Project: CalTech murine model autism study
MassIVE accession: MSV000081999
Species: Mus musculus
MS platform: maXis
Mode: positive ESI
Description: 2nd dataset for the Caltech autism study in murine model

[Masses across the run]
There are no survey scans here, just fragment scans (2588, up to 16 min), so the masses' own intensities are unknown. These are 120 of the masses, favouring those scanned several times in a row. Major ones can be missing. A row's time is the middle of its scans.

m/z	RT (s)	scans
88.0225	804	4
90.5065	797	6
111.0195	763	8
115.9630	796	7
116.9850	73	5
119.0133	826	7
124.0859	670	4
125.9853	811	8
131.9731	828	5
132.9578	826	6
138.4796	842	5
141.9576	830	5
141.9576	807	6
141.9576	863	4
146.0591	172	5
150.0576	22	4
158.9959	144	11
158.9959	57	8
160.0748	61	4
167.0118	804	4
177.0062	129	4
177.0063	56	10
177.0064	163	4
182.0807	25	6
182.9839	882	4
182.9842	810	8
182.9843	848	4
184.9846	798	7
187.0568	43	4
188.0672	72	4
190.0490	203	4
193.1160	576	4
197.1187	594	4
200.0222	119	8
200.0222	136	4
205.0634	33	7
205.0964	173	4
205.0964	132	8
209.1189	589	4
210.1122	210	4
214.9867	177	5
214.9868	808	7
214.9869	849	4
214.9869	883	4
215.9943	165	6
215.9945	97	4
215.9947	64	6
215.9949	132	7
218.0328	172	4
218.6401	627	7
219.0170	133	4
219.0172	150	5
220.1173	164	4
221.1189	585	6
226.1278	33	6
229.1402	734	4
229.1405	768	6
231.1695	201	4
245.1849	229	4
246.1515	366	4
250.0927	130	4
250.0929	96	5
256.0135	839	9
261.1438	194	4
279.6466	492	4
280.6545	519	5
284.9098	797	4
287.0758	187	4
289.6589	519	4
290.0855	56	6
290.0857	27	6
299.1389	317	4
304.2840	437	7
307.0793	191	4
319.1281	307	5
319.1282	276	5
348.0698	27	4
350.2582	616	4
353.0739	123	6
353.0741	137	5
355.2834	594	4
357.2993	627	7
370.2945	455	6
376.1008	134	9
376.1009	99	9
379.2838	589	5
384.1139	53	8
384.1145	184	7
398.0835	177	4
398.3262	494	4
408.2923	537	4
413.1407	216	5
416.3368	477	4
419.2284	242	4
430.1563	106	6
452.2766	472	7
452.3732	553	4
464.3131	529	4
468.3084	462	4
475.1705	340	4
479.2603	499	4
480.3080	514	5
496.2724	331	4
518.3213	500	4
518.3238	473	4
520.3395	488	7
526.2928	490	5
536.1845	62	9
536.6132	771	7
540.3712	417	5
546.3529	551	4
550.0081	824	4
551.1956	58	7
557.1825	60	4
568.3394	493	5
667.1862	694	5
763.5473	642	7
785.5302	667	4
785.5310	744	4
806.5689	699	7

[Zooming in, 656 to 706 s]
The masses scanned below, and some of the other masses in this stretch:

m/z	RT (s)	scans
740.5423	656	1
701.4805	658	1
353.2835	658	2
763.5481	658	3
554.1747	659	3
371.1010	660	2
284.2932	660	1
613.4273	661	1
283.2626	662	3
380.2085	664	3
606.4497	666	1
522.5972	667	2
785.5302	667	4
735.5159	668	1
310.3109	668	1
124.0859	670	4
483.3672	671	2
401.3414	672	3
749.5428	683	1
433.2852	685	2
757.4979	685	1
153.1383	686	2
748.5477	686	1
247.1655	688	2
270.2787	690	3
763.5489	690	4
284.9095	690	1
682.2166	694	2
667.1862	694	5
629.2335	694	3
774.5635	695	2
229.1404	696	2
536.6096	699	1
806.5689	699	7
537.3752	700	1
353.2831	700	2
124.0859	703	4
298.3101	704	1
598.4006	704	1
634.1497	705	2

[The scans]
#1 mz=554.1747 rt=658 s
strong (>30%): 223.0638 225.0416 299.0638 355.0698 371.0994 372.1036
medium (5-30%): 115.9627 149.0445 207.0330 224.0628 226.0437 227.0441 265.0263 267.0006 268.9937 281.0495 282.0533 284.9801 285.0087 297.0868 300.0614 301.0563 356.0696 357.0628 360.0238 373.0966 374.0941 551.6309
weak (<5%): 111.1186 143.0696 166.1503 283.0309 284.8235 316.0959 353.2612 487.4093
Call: Formula: undetermined. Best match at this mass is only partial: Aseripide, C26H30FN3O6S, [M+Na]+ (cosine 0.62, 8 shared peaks).

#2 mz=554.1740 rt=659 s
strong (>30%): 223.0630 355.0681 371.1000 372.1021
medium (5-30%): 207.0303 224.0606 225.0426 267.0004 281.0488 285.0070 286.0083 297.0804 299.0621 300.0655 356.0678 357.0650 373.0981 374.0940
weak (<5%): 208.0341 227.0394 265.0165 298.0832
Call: Likely siloxane background ion.

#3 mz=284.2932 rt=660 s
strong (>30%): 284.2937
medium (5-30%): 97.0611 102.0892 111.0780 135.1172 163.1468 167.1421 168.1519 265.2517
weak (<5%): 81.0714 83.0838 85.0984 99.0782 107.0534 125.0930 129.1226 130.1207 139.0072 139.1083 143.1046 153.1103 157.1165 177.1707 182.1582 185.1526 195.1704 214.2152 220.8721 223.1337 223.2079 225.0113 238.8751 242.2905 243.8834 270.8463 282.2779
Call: Best ion formula, uncertain: C18H38NO+. A better scan would help confirm this.

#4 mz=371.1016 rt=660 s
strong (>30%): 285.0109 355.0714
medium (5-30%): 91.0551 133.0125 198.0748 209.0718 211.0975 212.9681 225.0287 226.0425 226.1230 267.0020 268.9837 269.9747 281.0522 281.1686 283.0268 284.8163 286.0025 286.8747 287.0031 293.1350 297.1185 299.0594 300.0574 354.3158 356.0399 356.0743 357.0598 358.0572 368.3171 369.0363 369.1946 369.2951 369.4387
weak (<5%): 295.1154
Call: Likely siloxane background ion.

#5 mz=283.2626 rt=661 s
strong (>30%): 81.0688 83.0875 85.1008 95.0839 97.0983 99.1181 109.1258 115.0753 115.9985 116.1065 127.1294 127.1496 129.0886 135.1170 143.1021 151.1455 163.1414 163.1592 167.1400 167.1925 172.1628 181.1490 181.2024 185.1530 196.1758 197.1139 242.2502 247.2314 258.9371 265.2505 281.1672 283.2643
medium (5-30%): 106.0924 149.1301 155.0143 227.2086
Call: Losses from the precursor: H2O to 265.2505. Fragments with one fitting formula: 115.0753 C6H11O2+, 85.1008 C6H13+, 81.0688 C6H9+. Formula: undetermined. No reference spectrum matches.

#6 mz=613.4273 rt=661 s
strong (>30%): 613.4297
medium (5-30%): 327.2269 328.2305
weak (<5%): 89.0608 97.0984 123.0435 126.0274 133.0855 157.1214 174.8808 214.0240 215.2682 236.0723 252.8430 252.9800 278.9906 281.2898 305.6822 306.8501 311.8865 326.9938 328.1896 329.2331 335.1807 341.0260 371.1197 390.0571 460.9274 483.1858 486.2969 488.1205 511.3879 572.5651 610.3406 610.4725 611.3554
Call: Fragments with one fitting formula: 157.1214 C9H17O2+, 133.0855 C6H13O3+, 123.0435 C7H7O2+. Formula: undetermined. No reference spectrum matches.

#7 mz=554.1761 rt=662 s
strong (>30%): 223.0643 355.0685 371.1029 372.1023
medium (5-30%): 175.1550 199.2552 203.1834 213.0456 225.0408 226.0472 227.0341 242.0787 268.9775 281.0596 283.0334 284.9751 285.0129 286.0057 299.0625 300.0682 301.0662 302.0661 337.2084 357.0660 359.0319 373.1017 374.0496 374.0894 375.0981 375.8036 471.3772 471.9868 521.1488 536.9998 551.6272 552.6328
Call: Likely siloxane background ion. A better scan would help confirm this.

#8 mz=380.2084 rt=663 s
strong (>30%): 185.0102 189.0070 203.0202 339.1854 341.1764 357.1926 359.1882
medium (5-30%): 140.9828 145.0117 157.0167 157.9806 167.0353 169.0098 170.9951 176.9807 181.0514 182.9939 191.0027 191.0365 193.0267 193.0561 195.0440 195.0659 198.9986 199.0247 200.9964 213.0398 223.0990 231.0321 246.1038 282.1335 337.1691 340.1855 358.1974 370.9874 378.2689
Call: Likely metal adduct ion.

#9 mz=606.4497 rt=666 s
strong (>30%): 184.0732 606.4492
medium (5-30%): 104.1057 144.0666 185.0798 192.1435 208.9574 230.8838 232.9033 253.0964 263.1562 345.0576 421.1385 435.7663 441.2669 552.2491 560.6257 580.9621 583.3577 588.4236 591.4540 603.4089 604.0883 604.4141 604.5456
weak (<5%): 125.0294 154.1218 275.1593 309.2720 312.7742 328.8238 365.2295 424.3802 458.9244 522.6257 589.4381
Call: Fragments are those of a lysophosphatidylcholine. Mass fits LPC 24:1, C32H64NO7P, as [M+H]+.
Annotated peaks: 104.1057 C5H14NO+; 154.1218 C9H16NO+; 184.0732 C5H15NO4P+; 185.0798 C9H13O4+; 253.0964 C13H18O3P+; 606.4492 C32H65NO7P+ (precursor)

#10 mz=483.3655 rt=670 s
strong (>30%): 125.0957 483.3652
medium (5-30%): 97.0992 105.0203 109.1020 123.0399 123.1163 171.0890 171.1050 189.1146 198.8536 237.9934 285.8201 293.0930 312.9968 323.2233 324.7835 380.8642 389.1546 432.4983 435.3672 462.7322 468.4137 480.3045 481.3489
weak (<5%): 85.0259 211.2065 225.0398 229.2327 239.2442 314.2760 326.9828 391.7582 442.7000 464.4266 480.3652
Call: Fragments with one fitting formula: 125.0957 C8H13O+, 123.1163 C9H15+. Formula: undetermined. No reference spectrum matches.

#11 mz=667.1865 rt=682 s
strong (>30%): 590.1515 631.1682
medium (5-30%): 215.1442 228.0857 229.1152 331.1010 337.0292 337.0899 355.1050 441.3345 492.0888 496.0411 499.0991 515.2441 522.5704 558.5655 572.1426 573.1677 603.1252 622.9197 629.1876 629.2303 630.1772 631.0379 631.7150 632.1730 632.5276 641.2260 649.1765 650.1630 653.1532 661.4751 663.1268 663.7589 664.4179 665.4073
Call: Level 4: C27H29F3N8O7S | [M+H]+.
Annotated peaks: 515.2441 C25H30F3N8O+; 590.1515 C26H25F3N6O5S+•; 603.1252 C26H22F3N6O6S+; 629.1876 C27H30FN8O7S+; 631.1682 C27H26F3N8O5S+; 649.1765 C27H28F3N8O6S+

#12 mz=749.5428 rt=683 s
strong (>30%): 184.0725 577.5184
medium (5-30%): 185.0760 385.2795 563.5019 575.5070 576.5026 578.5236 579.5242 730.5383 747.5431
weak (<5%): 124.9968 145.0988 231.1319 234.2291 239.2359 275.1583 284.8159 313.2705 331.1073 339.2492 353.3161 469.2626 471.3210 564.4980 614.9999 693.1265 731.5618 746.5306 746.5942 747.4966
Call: Ion C39H78N2O9P+, likely [M+NH4]+ of C39H74NO9P; structure open.
Annotated peaks: 184.0725 C5H15NO4P+; 239.2359 C16H31O+; 385.2795 C17H42N2O5P+; 469.2626 C20H42N2O8P+

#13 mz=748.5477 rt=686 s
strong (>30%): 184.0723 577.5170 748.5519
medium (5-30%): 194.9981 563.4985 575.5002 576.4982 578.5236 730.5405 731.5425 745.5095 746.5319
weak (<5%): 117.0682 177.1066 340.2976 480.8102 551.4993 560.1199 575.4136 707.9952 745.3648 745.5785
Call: Likely the lipid PS O-34:1 (C40H78NO9P, [M+H]+).
Annotated peaks: 117.0682 C9H9+; 184.0723 C5H15NO4P+; 340.2976 C24H38N+; 563.4985 C36H67O4+; 575.5002 C37H67O4+; 577.5170 C37H69O4+; 578.5236 C33H73NO4P+; 748.5519 C40H79NO9P+ (precursor)

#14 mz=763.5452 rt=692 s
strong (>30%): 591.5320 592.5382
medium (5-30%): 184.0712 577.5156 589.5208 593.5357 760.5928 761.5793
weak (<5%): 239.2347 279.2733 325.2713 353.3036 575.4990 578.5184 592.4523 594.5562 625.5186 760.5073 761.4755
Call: Best ion formula, uncertain: C41H80O10P+.
Annotated peaks: 239.2347 C16H31O+; 353.3036 C22H41O3+; 577.5156 C37H69O4+; 591.5320 C38H71O4+

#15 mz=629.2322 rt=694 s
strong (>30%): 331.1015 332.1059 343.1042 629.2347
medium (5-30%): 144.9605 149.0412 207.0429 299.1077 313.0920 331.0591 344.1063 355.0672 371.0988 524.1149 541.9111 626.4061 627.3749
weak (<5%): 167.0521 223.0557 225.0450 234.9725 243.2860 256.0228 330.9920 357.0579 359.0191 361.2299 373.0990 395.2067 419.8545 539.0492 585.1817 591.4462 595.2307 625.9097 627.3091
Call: Candidate ion formulas, none certain: C31H37N2O12+ 0.10. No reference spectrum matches.

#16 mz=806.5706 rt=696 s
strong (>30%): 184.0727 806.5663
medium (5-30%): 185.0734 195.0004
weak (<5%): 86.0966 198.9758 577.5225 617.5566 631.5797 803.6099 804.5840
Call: phosphatidylcholine; PC 38:6; C46H80NO8P; [M+H]+. Sum composition; the individual chains are not resolved.
Annotated peaks: 86.0966 C5H12N+; 184.0727 C5H15NO4P+; 806.5663 C46H81NO8P+ (precursor)

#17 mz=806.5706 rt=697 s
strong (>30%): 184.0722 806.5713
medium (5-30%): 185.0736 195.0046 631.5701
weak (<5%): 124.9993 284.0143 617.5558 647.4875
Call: Level 3: PC 38:6 | C46H80NO8P | [M+H]+.
Annotated peaks: 124.9993 C2H6O4P+; 184.0722 C5H15NO4P+; 195.0046 C5H8O6P+; 806.5713 C46H81NO8P+ (precursor)

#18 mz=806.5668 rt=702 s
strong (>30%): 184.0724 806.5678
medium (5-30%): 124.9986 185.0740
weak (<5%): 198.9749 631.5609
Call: [M+H]+ of PC 38:6, C46H80NO8P (rule-based lipid annotation).
Annotated peaks: 124.9986 C2H6O4P+; 184.0724 C5H15NO4P+; 806.5678 C46H81NO8P+ (precursor)

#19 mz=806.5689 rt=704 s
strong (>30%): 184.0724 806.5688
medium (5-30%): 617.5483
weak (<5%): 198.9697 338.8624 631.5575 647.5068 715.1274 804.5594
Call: Lipid: PC 38:6 (C46H80NO8P, [M+H]+).
Annotated peaks: 184.0724 C5H15NO4P+; 617.5483 C40H73O4+; 806.5688 C46H81NO8P+ (precursor)

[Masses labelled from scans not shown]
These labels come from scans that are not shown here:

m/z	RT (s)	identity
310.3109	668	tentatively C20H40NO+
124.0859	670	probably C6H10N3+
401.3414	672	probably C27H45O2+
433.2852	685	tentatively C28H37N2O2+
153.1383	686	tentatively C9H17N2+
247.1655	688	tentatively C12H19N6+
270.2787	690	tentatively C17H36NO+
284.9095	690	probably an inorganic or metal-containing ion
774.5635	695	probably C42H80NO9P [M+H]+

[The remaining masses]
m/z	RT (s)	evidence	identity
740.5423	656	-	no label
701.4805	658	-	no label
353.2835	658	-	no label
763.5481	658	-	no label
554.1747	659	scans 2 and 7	probably a siloxane background ion
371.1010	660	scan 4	probably a siloxane background ion
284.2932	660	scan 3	tentatively C18H38NO+
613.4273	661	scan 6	no label
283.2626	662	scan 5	no label
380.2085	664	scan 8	probably a metal adduct ion
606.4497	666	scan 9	LPC 24:1, C32H64NO7P [M+H]+
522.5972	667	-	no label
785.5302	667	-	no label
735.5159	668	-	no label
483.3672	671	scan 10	no label
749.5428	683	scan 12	probably C39H74NO9P [M+NH4]+
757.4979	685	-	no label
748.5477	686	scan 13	likely PS O-34:1, C40H78NO9P [M+H]+
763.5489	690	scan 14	tentatively C41H80O10P+
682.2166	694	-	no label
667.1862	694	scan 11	probably C27H29F3N8O7S [M+H]+
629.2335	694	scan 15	no label
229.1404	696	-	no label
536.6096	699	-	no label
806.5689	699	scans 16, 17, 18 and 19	PC 38:6, C46H80NO8P [M+H]+
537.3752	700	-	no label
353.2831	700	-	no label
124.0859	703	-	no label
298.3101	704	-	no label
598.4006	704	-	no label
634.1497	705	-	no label